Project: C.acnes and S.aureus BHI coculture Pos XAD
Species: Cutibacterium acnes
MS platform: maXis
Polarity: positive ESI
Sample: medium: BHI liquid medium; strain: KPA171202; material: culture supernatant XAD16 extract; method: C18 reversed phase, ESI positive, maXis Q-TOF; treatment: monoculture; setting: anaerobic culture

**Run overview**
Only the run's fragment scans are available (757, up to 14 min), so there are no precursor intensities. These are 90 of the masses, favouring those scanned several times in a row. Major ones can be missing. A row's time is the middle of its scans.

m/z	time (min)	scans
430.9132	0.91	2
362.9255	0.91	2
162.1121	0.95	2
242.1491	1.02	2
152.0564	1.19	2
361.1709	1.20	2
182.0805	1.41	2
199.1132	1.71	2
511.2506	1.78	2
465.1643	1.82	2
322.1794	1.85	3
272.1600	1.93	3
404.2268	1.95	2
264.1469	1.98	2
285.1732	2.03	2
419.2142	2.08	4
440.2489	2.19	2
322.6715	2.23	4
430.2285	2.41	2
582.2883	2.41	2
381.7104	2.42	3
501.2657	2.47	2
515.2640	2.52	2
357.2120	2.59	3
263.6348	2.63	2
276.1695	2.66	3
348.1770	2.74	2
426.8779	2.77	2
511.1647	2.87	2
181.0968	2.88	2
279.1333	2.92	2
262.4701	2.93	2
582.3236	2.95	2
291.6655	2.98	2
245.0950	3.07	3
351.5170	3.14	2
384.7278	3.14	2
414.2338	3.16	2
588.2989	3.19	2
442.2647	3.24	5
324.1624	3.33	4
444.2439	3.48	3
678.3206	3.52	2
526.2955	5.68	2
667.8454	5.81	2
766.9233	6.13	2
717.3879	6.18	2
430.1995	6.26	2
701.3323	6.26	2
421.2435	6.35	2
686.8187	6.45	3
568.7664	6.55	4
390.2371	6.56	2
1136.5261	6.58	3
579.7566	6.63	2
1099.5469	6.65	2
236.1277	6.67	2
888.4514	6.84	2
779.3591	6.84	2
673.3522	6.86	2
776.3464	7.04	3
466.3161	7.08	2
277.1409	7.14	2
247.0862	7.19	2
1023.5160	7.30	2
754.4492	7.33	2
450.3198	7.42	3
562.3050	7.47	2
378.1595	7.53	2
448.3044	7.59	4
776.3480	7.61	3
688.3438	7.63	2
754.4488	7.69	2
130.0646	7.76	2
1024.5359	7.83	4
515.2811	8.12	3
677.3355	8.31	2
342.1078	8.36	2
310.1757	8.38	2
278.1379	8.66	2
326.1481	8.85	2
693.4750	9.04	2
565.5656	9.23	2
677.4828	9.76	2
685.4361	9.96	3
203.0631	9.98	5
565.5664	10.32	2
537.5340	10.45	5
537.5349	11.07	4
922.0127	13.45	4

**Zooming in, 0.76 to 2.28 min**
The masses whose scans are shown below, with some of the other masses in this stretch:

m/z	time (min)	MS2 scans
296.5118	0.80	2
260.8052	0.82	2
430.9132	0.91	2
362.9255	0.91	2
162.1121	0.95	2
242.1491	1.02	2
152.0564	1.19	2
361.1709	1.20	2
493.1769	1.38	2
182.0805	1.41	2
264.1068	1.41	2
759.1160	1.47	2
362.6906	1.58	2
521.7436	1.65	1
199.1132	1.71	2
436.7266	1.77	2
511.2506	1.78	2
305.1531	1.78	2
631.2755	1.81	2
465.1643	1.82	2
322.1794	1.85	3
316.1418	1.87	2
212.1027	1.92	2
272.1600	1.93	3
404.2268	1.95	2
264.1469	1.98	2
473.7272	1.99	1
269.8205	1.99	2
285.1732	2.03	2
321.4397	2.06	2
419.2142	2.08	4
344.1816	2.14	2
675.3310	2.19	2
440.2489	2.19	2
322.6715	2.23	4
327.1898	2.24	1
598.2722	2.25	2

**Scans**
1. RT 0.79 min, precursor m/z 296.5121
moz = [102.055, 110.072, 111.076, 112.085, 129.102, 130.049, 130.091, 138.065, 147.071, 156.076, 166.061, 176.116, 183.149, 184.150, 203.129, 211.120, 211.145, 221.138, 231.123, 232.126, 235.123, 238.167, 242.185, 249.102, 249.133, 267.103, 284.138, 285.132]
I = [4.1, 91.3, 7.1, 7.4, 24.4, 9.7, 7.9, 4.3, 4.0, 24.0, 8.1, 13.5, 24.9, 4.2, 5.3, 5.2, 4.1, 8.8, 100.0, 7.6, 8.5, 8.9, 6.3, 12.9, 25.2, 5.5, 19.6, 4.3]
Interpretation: No formula scored well. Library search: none.

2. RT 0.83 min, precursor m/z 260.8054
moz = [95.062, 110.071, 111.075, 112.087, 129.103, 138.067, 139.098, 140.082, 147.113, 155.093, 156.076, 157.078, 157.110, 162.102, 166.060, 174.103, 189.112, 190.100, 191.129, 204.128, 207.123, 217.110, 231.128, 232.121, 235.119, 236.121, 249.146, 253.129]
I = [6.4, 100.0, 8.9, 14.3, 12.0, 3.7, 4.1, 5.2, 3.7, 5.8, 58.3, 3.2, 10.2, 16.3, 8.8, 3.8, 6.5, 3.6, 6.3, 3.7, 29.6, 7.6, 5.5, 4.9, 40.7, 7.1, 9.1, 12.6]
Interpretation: No formula scored well. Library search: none.

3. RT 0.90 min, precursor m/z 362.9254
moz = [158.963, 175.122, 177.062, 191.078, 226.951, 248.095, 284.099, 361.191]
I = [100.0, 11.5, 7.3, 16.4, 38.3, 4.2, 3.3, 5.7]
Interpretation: Likely salt cluster ion. (p = 0.96)

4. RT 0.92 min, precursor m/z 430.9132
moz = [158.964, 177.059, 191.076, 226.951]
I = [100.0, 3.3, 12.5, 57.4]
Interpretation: Likely salt cluster ion. (p = 0.95)

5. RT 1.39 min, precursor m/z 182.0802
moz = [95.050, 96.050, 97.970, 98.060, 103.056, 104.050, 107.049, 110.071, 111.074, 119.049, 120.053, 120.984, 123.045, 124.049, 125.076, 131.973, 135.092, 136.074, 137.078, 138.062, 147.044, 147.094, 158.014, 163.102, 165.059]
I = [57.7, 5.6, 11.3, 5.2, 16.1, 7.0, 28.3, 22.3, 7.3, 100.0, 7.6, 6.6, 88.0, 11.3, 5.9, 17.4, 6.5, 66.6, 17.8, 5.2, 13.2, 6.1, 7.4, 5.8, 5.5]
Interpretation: Precursor loses H2O + NH3 to 147.044, C2H5NO2 to 107.049. By mass alone: 110.071 C5H8N3+, 107.049 C7H7O+. Possible markers: 110.071 (histidine immonium). No formula scored well. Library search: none.

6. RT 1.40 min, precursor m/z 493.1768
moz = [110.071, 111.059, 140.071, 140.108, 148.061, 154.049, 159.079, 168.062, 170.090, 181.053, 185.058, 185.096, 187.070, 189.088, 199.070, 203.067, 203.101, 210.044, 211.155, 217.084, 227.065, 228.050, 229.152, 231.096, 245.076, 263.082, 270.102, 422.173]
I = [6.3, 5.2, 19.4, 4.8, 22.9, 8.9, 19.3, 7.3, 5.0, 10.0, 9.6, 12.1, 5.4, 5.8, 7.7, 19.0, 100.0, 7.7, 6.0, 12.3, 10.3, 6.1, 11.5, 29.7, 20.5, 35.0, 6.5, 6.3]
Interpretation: Likely formula C18H28N4O12 ([M+H]+, ion C18H29N4O12+). This scan alone may not settle the call. (p = 0.84).
Fragment ions: m/z 110.071 C5H8N3+ | m/z 154.049 C7H8NO3+ | m/z 159.079 C11H11O+ | m/z 185.096 C13H13O+ | m/z 187.070 C7H11N2O4+ | m/z 199.070 C8H11N2O4+ | m/z 203.067 C10H9N3O2+• | m/z 203.101 C8H15N2O4+ | m/z 211.155 C10H19N4O+ | m/z 217.084 C11H11N3O2+• | m/z 227.065 C9H11N2O5+ | m/z 228.050 C9H10NO6+ | m/z 245.076 C9H13N2O6+ | m/z 263.082 C4H15N4O9+
Ranked candidates for C18H28N4O12 [M+H]+: CC(O)C(N)C(=O)NC(CCC(=O)O)C(=O)NC(CC(=O)O)C(=O)NC(CCC(=O)O)C(=O)O (in silico) 0.10 | none of these 0.90

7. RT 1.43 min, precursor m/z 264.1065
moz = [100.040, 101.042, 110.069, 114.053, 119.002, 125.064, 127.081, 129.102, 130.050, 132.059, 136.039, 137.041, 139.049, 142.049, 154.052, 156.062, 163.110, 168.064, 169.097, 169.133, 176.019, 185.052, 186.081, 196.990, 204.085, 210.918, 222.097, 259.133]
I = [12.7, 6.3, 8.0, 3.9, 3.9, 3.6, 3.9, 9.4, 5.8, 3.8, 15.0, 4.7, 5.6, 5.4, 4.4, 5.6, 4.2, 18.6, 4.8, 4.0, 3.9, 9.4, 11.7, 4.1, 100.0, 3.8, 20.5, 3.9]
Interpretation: Likely formula C10H17NO7 ([M+H]+, ion C10H18NO7+). This scan alone may not settle the call. (p = 0.81).
Fragment ions: m/z 100.040 C4H6NO2+ | m/z 130.050 C5H8NO3+ | m/z 136.039 C7H6NO2+ | m/z 142.049 C6H8NO3+ | m/z 168.064 C8H10NO3+ | m/z 204.085 C8H14NO5+ | m/z 222.097 C8H16NO6+

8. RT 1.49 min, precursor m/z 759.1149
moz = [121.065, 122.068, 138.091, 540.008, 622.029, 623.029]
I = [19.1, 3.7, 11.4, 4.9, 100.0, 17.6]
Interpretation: By mass alone: 138.091 C8H12NO+, 121.065 C8H9O+. No formula scored well. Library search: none.

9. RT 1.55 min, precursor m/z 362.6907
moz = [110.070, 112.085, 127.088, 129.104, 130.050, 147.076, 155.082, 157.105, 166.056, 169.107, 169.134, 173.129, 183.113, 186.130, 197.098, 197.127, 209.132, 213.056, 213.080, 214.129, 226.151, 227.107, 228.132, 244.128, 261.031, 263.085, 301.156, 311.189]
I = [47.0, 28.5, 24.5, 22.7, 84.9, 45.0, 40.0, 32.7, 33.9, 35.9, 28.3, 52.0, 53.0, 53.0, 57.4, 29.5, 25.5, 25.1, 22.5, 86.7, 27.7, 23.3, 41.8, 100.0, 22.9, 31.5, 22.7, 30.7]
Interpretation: By mass alone: 147.076 C5H11N2O3+, 130.050 C5H8NO3+. No formula scored well. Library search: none.

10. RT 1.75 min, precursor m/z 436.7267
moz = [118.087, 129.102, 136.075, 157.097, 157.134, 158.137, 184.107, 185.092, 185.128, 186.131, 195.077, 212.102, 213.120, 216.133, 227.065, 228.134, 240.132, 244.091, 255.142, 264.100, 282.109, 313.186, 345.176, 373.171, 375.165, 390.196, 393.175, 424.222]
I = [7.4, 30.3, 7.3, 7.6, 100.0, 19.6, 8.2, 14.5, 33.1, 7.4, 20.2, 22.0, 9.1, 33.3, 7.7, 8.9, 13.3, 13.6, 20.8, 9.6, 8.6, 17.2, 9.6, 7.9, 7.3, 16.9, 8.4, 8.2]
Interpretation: By mass alone: 136.075 C8H10NO+, 129.102 C6H13N2O+. No formula scored well. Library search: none.

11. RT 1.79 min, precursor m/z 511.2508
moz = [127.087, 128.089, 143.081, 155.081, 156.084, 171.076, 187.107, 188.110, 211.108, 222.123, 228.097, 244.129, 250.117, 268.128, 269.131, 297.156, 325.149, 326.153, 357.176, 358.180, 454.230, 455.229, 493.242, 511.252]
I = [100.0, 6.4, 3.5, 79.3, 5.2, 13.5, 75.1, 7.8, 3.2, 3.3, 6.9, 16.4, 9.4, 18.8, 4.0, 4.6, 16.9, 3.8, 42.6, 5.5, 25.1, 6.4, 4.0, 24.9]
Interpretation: Tentatively CC(NC(=O)C1CCCN1C(=O)CNC(=O)C1CC(O)CN1C(=O)C1CCCN1C(=O)CN)C(=O)O or a related isomer (C22H34N6O8, [M+H]+). (p = 0.57). Class: Polypeptides.
Fragment ions: m/z 127.087 C6H11N2O+ | m/z 155.081 C7H11N2O2+ | m/z 171.076 C7H11N2O3+ | m/z 187.107 C8H15N2O3+ | m/z 228.097 C9H14N3O4+ | m/z 244.129 C10H18N3O4+ | m/z 250.117 C12H16N3O3+ | m/z 268.128 C12H18N3O4+ | m/z 297.156 C13H21N4O4+ | m/z 325.149 C14H21N4O5+ | m/z 357.176 C15H25N4O6+ | m/z 511.252 C22H35N6O8+ precursor

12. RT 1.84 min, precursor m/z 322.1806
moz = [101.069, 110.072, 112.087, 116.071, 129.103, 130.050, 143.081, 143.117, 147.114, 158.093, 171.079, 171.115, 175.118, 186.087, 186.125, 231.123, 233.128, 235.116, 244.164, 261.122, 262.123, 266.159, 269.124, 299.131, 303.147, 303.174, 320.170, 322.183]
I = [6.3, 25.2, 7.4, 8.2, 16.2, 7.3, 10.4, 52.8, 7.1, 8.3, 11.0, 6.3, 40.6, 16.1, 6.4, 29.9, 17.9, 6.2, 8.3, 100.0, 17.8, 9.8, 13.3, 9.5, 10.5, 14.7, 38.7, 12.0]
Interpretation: By mass alone: 143.117 C7H15N2O+, 143.081 C6H11N2O2+, 130.050 C5H8NO3+, 116.071 C5H10NO2+. No formula scored well. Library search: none.

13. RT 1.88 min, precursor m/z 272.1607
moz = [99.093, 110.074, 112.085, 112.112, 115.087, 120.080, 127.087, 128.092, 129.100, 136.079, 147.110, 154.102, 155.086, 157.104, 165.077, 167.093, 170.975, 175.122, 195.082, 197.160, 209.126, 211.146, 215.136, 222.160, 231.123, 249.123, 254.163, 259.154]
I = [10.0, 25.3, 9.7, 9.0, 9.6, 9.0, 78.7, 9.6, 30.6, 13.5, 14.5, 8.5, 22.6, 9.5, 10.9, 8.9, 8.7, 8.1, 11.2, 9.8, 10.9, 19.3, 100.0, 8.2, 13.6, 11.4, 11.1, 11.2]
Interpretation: Ion formula C12H22N3O4+; adduct and structure open. This scan alone may not settle the call. Some main peaks are unassigned, so the spectrum may be mixed.

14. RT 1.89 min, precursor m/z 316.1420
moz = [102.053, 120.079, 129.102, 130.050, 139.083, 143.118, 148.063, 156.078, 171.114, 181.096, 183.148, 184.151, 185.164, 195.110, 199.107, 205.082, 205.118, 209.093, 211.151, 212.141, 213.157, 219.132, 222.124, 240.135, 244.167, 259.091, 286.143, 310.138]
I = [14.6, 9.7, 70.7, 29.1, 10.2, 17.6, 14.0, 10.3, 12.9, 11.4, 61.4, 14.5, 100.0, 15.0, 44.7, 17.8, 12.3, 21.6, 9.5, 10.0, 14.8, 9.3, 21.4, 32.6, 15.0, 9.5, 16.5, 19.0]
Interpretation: By mass alone: 130.050 C5H8NO3+, 129.102 C6H13N2O+. Candidate ion formulas, none certain: C13H23N3O4P+, score 0.19. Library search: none.

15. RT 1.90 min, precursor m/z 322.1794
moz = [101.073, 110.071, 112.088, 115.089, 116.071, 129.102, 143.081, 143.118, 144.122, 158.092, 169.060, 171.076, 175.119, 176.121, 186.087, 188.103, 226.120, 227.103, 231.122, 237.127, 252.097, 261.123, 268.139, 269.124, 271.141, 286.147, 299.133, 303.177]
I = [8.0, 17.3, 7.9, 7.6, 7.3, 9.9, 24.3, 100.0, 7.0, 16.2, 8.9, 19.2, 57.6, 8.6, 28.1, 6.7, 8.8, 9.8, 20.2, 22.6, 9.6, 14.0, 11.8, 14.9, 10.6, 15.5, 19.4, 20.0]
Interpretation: By mass alone: 158.092 C6H12N3O2+, 143.118 C7H15N2O+, 143.081 C6H11N2O2+, 129.102 C6H13N2O+, 116.071 C5H10NO2+, 110.071 C5H8N3+. Possible markers: 110.071 (histidine immonium). No formula scored well. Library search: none.

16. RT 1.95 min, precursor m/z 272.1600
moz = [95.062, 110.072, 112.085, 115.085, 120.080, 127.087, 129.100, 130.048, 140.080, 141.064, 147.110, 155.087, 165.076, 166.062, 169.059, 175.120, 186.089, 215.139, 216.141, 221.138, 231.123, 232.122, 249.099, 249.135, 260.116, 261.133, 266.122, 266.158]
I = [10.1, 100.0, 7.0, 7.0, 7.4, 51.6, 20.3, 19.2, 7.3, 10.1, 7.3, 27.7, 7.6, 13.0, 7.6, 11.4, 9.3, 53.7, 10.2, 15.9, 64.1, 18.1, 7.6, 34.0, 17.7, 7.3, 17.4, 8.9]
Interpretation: Likely formula C12H21N3O4 ([M+H]+, ion C12H22N3O4+).

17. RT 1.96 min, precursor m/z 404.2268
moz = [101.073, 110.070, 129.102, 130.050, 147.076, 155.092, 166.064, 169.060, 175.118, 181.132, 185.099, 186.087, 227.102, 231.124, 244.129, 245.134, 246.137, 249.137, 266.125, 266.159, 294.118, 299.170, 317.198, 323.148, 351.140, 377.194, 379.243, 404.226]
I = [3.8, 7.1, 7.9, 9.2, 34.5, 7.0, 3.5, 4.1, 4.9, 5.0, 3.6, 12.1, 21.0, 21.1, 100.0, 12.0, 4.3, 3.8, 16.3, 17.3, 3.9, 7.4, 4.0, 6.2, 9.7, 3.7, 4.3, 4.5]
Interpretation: By mass alone: 155.092 C6H11N4O+, 147.076 C5H11N2O3+, 130.050 C5H8NO3+, 129.102 C6H13N2O+. No formula scored well. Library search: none.

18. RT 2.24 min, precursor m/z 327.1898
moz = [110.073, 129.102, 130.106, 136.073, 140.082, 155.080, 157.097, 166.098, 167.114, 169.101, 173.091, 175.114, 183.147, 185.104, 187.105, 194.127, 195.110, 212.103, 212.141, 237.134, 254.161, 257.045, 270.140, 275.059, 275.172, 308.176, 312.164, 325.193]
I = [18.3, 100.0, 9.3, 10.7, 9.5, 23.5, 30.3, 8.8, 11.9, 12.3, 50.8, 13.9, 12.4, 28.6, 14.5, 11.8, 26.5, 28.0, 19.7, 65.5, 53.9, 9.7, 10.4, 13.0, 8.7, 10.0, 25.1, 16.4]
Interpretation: By mass alone: 173.091 C7H13N2O3+, 169.101 C13H13+, 157.097 C7H13N2O2+, 129.102 C6H13N2O+. No formula scored well. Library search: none.

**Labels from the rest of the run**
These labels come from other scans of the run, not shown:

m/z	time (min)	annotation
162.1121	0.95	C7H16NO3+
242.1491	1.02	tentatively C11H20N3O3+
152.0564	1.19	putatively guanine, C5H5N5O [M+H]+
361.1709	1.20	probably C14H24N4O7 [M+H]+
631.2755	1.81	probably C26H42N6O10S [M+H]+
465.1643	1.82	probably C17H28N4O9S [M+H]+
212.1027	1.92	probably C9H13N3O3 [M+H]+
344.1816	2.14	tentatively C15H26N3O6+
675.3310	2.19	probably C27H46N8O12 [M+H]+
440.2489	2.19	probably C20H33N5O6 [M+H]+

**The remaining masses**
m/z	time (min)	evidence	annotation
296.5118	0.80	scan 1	no label
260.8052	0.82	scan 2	no label
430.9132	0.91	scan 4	probably a salt cluster ion
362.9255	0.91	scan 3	probably a salt cluster ion
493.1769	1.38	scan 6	probably C18H28N4O12 [M+H]+
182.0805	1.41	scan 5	no label
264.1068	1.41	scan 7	probably C10H17NO7 [M+H]+
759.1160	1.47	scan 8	no label
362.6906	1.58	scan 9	no label
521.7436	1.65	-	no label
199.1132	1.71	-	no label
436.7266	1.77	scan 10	no label
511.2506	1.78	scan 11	tentatively CC(NC(=O)C1CCCN1C(=O)CNC(=O)C1CC(O)CN1C(=O)C1CCCN1C(=O)CN)C(=O)O or an isomer, C22H34N6O8 [M+H]+
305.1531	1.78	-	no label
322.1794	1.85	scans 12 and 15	no label
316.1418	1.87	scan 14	no label
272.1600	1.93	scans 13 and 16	probably C12H21N3O4 [M+H]+
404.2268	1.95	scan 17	no label
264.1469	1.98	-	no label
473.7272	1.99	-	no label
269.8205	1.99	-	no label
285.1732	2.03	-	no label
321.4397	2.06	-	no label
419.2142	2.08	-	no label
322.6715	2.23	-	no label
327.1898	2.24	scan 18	no label
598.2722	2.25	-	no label